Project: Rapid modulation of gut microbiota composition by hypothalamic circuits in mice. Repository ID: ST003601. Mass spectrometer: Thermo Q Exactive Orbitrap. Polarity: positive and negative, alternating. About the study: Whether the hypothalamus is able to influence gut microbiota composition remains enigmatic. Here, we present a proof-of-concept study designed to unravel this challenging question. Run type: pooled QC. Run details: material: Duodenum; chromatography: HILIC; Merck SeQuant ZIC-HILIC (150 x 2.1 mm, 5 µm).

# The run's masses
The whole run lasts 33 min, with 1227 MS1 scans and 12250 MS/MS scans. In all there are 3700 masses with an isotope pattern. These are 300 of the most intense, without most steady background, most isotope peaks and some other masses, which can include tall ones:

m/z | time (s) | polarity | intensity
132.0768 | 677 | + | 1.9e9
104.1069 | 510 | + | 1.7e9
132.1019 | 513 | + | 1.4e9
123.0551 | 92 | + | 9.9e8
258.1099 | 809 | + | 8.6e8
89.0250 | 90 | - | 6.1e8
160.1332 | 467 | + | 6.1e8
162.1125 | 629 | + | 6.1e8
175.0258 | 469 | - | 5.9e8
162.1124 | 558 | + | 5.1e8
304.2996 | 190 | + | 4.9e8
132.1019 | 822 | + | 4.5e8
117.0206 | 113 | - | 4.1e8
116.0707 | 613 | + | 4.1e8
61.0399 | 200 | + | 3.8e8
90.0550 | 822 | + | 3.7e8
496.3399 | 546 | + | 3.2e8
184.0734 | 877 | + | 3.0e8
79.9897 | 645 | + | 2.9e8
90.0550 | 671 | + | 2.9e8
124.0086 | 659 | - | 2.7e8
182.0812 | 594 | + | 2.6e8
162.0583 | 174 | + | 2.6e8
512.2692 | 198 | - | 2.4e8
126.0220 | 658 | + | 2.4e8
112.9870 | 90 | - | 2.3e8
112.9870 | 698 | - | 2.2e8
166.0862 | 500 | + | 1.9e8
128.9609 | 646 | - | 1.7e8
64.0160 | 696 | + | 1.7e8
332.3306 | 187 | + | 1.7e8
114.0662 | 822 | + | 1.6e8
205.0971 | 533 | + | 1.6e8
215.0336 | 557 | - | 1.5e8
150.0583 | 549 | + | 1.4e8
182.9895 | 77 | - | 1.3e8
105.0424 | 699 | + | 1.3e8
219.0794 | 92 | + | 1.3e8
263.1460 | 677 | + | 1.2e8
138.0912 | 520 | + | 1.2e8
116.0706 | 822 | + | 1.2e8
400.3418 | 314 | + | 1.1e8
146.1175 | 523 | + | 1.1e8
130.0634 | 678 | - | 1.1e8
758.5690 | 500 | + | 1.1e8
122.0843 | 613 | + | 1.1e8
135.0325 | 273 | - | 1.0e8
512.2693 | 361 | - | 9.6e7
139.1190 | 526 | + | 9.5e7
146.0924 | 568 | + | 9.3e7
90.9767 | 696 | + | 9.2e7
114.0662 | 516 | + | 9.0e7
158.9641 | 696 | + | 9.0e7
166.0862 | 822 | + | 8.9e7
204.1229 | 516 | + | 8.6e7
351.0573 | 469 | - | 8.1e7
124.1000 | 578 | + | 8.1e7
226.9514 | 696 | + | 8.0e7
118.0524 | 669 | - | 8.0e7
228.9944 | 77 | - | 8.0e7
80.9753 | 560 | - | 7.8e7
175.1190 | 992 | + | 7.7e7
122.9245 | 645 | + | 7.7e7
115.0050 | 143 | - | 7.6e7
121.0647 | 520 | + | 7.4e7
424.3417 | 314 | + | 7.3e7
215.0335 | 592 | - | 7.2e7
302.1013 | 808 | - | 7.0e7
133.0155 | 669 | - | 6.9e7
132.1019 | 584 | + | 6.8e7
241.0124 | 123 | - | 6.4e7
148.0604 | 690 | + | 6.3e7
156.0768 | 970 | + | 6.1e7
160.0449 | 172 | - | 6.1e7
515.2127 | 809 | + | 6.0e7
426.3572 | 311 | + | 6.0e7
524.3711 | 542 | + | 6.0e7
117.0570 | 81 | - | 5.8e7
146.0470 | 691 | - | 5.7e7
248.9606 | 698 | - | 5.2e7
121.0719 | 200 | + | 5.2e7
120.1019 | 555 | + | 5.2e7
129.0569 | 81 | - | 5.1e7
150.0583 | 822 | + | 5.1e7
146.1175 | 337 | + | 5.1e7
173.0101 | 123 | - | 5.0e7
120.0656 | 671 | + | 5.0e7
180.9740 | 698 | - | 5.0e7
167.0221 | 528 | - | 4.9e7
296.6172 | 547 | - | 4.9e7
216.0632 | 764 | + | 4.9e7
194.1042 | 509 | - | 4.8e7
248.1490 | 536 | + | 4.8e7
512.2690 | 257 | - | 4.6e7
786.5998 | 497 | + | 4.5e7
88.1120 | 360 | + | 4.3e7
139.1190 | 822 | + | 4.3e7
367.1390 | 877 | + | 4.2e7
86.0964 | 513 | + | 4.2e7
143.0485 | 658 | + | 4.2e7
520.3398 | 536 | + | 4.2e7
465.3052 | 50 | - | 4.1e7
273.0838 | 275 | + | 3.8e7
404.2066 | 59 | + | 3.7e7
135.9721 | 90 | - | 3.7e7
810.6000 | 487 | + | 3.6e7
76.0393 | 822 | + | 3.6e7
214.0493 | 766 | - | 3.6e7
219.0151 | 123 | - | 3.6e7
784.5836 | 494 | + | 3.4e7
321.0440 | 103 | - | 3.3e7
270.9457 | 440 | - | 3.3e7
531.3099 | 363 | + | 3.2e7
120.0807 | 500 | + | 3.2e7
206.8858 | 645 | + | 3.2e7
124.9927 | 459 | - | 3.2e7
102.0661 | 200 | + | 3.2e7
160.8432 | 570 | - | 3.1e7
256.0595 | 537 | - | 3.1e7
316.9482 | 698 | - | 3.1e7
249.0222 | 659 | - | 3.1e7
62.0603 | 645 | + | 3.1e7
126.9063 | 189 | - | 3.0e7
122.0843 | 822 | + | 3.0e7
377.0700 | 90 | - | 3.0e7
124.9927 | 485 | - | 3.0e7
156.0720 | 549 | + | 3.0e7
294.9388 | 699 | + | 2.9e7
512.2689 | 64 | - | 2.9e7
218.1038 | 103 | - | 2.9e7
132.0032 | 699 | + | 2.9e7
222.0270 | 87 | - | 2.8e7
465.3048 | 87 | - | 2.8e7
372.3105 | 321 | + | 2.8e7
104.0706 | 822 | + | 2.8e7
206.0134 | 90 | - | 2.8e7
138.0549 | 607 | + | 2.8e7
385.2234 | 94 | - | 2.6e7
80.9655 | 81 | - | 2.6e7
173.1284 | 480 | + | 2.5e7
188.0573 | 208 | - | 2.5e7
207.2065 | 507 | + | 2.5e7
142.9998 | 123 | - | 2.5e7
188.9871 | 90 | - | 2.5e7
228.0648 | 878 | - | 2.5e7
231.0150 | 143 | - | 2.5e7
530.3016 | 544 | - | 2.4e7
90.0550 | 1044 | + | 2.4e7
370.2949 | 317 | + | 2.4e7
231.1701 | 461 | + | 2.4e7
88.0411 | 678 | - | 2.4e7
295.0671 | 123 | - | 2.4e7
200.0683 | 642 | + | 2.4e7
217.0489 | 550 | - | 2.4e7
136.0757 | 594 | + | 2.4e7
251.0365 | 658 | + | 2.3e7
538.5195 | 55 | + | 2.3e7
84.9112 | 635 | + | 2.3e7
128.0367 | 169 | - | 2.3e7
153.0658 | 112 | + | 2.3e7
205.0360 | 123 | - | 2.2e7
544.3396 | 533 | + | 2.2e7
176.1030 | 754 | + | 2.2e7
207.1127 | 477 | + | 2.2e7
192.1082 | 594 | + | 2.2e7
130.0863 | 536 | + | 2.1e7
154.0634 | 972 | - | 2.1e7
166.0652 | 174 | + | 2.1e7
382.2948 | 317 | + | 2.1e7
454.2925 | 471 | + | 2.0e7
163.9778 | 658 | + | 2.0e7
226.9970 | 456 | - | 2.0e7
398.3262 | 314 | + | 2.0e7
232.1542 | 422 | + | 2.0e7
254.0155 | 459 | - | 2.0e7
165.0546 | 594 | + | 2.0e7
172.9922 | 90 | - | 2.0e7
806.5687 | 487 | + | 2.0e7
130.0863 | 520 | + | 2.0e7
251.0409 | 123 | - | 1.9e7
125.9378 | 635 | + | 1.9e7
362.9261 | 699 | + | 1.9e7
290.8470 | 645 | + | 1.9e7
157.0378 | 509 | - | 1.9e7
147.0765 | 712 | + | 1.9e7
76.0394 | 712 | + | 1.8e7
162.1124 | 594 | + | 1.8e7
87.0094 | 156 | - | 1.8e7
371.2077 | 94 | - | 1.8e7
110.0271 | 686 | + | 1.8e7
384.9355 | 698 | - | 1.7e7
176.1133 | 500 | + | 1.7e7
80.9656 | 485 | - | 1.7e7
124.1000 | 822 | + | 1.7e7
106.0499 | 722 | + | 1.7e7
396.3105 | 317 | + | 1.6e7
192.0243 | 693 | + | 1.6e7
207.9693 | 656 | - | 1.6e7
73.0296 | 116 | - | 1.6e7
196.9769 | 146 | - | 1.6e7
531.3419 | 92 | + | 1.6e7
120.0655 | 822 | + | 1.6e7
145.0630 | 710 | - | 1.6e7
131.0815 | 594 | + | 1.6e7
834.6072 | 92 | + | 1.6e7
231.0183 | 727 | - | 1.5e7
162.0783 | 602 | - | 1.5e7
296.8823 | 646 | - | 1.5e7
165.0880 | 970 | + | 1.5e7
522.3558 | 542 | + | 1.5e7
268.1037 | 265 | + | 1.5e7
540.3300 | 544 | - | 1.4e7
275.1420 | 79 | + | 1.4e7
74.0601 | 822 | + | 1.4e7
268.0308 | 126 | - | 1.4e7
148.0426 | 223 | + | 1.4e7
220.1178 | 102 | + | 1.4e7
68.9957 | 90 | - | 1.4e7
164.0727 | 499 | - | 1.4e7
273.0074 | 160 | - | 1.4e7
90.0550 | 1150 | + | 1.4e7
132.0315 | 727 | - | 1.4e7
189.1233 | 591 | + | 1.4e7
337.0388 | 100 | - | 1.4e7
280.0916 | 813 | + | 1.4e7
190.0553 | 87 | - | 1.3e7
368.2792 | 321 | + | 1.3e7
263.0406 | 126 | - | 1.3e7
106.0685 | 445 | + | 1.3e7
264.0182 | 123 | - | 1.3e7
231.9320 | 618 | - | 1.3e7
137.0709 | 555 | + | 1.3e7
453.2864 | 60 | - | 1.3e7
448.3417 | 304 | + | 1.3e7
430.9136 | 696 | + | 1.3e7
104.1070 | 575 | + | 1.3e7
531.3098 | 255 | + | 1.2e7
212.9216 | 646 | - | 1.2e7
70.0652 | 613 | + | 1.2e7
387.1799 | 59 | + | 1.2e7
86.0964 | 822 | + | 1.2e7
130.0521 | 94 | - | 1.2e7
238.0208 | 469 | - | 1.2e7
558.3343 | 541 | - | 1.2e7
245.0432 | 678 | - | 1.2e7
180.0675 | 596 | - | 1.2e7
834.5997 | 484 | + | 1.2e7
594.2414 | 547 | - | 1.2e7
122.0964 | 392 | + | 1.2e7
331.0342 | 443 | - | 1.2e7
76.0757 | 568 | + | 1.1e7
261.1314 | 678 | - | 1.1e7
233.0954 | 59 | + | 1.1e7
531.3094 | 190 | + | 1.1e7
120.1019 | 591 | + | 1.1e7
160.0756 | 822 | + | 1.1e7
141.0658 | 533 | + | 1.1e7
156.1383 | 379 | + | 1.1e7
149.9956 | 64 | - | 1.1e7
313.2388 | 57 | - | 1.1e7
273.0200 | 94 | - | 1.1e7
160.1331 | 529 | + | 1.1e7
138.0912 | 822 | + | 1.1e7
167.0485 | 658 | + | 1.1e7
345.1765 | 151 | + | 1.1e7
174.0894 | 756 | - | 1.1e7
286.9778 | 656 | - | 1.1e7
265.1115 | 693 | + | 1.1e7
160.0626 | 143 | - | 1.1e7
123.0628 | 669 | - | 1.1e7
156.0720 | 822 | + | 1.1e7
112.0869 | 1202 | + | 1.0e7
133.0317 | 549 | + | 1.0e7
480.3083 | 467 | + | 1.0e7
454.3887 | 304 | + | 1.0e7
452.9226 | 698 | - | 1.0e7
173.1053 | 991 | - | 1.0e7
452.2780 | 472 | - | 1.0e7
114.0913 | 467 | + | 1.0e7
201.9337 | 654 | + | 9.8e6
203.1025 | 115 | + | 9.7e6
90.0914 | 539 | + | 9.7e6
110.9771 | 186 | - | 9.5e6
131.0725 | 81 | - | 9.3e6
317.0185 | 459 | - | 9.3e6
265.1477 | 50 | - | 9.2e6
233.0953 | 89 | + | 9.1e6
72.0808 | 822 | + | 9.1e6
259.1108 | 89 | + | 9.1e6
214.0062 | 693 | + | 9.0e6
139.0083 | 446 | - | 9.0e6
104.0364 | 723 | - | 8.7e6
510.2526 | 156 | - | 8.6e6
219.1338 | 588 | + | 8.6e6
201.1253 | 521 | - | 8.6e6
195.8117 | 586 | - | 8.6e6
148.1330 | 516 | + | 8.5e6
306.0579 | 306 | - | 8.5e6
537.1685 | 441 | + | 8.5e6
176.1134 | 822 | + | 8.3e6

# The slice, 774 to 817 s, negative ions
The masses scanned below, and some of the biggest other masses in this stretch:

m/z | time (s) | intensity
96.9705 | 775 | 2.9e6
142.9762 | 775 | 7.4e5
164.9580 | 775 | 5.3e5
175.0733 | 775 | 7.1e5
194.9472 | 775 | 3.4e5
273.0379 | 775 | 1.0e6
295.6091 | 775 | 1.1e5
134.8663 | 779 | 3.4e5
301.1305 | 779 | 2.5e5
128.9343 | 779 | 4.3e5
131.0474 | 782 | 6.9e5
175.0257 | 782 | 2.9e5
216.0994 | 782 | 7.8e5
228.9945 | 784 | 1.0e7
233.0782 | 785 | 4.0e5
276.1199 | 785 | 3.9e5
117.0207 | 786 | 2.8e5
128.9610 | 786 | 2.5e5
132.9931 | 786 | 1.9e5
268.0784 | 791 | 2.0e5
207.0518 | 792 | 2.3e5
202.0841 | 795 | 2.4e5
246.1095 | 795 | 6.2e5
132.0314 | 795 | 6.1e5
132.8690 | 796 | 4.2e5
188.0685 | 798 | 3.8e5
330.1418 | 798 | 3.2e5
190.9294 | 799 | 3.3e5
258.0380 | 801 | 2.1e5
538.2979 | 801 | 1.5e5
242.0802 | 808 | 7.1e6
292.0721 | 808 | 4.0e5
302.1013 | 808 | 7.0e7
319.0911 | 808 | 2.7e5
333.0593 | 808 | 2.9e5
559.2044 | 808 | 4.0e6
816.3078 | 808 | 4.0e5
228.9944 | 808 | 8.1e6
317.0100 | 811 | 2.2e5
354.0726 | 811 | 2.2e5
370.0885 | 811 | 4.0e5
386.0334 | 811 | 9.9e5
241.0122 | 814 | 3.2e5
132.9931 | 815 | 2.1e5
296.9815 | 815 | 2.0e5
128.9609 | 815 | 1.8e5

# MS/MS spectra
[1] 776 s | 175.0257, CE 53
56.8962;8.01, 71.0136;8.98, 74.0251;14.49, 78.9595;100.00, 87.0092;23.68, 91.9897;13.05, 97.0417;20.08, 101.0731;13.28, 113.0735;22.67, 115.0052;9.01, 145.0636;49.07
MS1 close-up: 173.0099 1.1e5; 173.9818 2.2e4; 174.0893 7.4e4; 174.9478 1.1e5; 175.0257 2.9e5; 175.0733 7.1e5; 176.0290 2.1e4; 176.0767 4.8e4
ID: Small ions: 87.0092 C3H3O3-, 71.0136 C3H3O2-. The spectrum may be mixed.

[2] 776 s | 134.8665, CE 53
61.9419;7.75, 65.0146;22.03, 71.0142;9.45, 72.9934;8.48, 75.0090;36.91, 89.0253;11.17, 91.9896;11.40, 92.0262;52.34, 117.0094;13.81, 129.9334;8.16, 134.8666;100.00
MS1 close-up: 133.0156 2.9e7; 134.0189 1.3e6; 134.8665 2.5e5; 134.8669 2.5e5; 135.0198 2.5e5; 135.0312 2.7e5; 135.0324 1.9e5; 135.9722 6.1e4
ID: Not annotated. The spectrum may be mixed.

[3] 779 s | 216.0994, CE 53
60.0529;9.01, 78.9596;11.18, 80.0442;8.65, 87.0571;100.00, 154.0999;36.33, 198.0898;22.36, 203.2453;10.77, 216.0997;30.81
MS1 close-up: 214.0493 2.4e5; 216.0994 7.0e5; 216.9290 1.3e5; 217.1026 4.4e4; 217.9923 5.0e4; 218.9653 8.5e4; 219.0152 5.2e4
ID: [M-H]- of C8H15N3O4; a weak lead is Alanyl-l-glutamine, CC(N)C(=O)NC(CCC(N)=O)C(=O)O or something close to it. Class: Carboxylic acids and derivatives. This scan alone may not settle the call.
Assigned peaks:
- 87.0571 = C3H7N2O-
- 216.0997 = C8H14N3O4- (precursor)

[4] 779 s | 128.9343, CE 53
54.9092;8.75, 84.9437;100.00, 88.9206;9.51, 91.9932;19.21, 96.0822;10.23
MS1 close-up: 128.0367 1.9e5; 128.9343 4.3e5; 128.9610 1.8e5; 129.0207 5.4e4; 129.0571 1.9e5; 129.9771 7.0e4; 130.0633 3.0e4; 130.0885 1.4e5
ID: Reads as inorganic or metal-containing ion.

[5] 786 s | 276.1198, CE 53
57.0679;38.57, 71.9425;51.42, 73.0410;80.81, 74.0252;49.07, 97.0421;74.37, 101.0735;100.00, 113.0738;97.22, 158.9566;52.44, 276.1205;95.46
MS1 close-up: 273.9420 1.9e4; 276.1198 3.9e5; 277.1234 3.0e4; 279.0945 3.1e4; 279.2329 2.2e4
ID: Best ion formula, uncertain: C10H18N3O6-. This scan alone may not settle the call.

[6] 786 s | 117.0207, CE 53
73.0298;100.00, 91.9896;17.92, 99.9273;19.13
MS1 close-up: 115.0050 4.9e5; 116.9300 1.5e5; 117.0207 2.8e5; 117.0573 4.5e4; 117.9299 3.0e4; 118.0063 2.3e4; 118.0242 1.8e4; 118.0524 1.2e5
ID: Best ion formula, uncertain: C5HN4-. Another ion of the same compound would help confirm this.

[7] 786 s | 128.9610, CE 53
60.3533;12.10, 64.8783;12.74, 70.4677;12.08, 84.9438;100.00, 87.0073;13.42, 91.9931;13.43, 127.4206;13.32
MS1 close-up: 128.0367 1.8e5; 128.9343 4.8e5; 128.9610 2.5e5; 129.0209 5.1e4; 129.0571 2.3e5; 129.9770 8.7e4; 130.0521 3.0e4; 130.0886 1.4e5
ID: Reads as inorganic or metal-containing ion. This scan alone may not settle the call. The spectrum may be mixed.

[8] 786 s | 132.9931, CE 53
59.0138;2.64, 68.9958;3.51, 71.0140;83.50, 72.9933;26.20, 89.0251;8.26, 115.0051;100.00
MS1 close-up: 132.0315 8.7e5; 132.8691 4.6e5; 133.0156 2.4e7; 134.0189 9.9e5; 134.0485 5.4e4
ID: Small ions: 71.0140 C3H3O2-. The spectrum may be mixed.

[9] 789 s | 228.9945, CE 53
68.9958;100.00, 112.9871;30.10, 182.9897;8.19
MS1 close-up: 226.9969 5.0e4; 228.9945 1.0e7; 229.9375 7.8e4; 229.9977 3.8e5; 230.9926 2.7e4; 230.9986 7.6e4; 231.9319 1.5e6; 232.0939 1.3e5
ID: Best ion formula, uncertain: C4H3F6O4-.
Assigned peaks:
- 68.9958 = CF3-
- 182.9897 = C3HF6O2- (CH2O2 lost)

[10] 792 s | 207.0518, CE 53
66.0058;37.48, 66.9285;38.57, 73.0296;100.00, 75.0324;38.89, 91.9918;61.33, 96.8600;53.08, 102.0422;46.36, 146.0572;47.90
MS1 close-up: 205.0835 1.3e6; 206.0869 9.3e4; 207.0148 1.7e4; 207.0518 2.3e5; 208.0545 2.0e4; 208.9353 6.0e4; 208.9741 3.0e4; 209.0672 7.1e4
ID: Best ion formula, uncertain: C7H11O7-. This scan alone may not settle the call. Some main peaks are unassigned, so the spectrum may be mixed.

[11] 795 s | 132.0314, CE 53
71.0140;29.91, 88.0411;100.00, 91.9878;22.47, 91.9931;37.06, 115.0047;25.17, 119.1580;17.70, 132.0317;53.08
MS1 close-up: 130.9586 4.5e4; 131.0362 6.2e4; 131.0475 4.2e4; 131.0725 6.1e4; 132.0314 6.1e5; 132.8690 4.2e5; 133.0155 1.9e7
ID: Losses from the precursor: NH3 to 115.0047, CO2 to 88.0411. Small ions: 71.0140 C3H3O2-.

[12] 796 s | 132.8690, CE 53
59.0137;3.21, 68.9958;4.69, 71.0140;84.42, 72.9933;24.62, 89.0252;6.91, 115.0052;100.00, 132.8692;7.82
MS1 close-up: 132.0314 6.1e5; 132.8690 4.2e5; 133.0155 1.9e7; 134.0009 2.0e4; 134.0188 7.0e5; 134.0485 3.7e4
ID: No annotation. The spectrum may be mixed.

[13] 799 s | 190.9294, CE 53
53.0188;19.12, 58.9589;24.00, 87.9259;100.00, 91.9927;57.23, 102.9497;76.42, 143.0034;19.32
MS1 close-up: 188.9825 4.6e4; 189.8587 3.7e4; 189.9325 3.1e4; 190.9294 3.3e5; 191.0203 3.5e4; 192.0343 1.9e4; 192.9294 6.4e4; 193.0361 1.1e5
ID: Reads as inorganic or metal-containing ion.

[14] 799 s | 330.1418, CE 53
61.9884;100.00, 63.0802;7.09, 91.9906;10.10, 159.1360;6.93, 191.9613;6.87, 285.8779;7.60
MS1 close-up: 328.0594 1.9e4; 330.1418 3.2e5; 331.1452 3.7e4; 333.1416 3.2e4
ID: Not annotated.

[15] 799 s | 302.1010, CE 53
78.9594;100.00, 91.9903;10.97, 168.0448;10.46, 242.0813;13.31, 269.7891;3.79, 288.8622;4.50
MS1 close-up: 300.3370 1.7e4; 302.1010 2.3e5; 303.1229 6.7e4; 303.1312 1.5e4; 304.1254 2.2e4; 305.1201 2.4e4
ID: [M+HCOO]- of C8H20NO6P; best candidate, uncertain: Glycero-3-phosphocholine, C[N+](C)(C)CCOP(=O)([O-])OCC(O)CO.
Chance of each structure:
- 0.65 Glycero-3-phosphocholine, C[N+](C)(C)CCOP(=O)([O-])OCC(O)CO as [M+HCOO]-
- 0.04 CN(C)CCOP(=O)(O)OCC(O)CO as [M+CH3COO]-
- 0.03 beta-glycerylphosphocholine, C[N+](C)(C)CCOP(=O)([O-])OC(CO)CO as [M+HCOO]-
- 0.28 none of these
Assigned peaks:
- 78.9594 = O3P-

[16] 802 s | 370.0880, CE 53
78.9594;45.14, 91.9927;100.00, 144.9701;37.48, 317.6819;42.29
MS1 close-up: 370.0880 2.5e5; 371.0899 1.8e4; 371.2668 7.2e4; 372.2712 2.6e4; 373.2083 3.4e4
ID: Comes out with scan 15, and together they fit one molecule, C8H20NO6P, as [M+HCOO]- there and [M+HCOO+HCOONa]- here. That would make the ion C10H22NNaO10P-.

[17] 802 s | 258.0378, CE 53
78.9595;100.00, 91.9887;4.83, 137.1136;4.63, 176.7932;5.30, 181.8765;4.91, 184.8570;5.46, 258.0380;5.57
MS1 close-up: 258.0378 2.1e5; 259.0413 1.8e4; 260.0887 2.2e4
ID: Reads as inorganic or metal-containing ion.

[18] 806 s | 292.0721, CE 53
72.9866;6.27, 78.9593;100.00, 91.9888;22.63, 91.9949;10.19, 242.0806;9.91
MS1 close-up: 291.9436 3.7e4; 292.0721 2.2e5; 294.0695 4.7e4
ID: Elutes with scan 15, and the two masses fit one molecule, C8H20NO6P, as [M+HCOO]- there and [M+Cl]- here. [M+Cl]- of C8H20NO6P, probably Glycero-3-phosphocholine, C[N+](C)(C)CCOP(=O)([O-])OCC(O)CO.
Chance of each structure for C8H20NO6P [M+Cl]-:
- 0.86 Glycero-3-phosphocholine, C[N+](C)(C)CCOP(=O)([O-])OCC(O)CO
- 0.14 none of these

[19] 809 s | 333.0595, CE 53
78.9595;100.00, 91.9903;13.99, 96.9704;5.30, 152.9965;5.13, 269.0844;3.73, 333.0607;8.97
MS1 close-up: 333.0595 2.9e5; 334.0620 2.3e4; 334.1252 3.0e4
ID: C9H18O11P-; most likely C9H19O11P as [M-H]-. No structure assigned.
Chance of each structure for C9H19O11P [M-H]-:
- 0.26 Glycerylphosphoinositol, O=P(O)(OCC(O)CO)OC1C(O)C(O)C(O)C(O)C1O
- 0.10 O=P(O)(O)OCC(CO)OC1OC(CO)C(O)C(O)C1O
- 0.08 O=P(O)(O)OC1(CC(O)CO)C(O)C(O)C(O)C(O)C1O
- 0.07 O=P(O)(O)OC(C(O)CO)C1OC(CO)C(O)C(O)C1O
- 0.05 O=P(O)(O)OC1C(O)C(CO)OC(OCC(O)CO)C1O
- 0.44 none of these
Assigned peaks:
- 78.9595 = O3P-
- 96.9704 = H2O4P-
- 152.9965 = C3H6O5P-
- 333.0607 = C9H18O11P- (precursor)

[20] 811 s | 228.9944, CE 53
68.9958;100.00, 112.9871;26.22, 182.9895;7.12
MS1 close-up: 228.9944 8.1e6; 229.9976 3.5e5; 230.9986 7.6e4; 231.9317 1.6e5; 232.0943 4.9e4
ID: Best ion formula, uncertain: C4H3F6O4-.
Assigned peaks:
- 68.9958 = CF3-
- 182.9895 = C3HF6O2- (CH2O2 lost)

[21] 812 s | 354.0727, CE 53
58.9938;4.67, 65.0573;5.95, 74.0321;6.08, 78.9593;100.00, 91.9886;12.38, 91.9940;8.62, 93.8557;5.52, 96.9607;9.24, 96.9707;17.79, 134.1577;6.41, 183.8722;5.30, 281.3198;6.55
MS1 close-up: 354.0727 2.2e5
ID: Reads as inorganic or metal-containing ion.

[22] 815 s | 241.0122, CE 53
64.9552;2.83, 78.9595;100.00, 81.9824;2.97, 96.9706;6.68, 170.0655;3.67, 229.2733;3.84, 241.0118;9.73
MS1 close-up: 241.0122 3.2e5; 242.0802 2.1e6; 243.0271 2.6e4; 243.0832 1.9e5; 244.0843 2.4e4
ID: Reads as inorganic or metal-containing ion.

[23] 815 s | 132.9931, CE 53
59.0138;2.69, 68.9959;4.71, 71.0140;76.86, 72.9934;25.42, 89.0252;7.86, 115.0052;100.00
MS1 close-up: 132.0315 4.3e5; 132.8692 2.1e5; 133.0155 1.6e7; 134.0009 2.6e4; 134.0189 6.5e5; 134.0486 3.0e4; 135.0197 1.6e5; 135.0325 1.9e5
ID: Small ions: 71.0140 C3H3O2-. The spectrum may be mixed.

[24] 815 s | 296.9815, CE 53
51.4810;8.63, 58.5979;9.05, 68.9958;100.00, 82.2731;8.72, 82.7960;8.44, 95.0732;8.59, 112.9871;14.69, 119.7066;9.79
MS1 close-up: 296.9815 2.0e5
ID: Best ion formula, uncertain: C5H4F6NaO6-. Another ion of the same compound would help confirm this.

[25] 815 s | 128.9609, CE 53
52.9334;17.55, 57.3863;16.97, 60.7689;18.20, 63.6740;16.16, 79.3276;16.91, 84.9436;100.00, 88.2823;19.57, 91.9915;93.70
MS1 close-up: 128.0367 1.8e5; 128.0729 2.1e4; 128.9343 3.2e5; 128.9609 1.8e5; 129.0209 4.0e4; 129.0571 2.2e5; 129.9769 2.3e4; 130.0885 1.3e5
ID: Reads as inorganic or metal-containing ion. The spectrum may be mixed.

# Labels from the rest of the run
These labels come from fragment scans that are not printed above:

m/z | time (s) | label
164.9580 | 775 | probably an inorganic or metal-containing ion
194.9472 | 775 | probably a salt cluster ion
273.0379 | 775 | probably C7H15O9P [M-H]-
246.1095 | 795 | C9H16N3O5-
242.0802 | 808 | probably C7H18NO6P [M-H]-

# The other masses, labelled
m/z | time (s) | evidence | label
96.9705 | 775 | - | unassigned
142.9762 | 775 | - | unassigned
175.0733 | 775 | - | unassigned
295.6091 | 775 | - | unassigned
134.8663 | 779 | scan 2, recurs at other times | unassigned (perhaps background, or a peak's tail)
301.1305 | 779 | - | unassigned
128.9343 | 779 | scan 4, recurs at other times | probably an inorganic or metal-containing ion (perhaps background, or a peak's tail)
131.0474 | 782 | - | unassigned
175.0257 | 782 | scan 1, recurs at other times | unassigned (perhaps background, or a peak's tail)
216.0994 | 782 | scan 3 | tentatively Alanyl-l-glutamine or an isomer, C8H15N3O4 [M-H]-
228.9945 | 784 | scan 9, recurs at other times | tentatively C4H3F6O4- (perhaps background, or a peak's tail)
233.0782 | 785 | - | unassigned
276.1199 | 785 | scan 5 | tentatively C10H18N3O6-
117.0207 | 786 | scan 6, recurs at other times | tentatively C5HN4- (perhaps background, or a peak's tail)
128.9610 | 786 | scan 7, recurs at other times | probably an inorganic or metal-containing ion (perhaps background, or a peak's tail)
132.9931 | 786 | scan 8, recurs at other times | unassigned (perhaps background, or a peak's tail)
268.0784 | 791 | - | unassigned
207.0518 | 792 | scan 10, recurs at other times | tentatively C7H11O7- (the spectrum may be mixed) (perhaps background, or a peak's tail)
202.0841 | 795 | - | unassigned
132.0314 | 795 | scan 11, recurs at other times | unassigned (perhaps background, or a peak's tail)
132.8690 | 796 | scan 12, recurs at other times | unassigned (perhaps background, or a peak's tail)
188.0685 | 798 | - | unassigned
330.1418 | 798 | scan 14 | unassigned
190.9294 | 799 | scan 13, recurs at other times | probably an inorganic or metal-containing ion (perhaps background, or a peak's tail)
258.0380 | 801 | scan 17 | probably an inorganic or metal-containing ion
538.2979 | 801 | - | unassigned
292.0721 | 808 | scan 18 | likely Glycero-3-phosphocholine, C8H20NO6P [M+Cl]-
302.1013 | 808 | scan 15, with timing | probably [M+HCOO]- of the molecule that gives 292.0721 (likely Glycero-3-phosphocholine)
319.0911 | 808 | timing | probably [M+NO3]- of the molecule that gives 292.0721 (likely Glycero-3-phosphocholine)
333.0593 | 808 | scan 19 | probably C9H19O11P [M-H]-
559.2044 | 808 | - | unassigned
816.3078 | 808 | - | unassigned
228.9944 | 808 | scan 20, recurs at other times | tentatively C4H3F6O4- (perhaps background, or a peak's tail)
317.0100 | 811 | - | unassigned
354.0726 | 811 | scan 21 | probably an inorganic or metal-containing ion
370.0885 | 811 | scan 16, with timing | probably C10H22NNaO10P- (the spectrum may be mixed), though it may just be [M+CF3COO]- of the molecule that gives 292.0721 (likely Glycero-3-phosphocholine)
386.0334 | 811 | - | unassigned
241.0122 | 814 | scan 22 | probably an inorganic or metal-containing ion
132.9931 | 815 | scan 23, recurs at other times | unassigned (perhaps background, or a peak's tail)
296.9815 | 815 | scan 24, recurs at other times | tentatively C5H4F6NaO6- (perhaps background, or a peak's tail)
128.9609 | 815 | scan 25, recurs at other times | probably an inorganic or metal-containing ion (perhaps background, or a peak's tail)

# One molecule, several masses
- At 808 s, 3 masses probably come from one molecule, likely Glycero-3-phosphocholine (C8H20NO6P): 292.0721 [M+Cl]-, 302.1013 [M+HCOO]- and 319.0911 [M+NO3]-.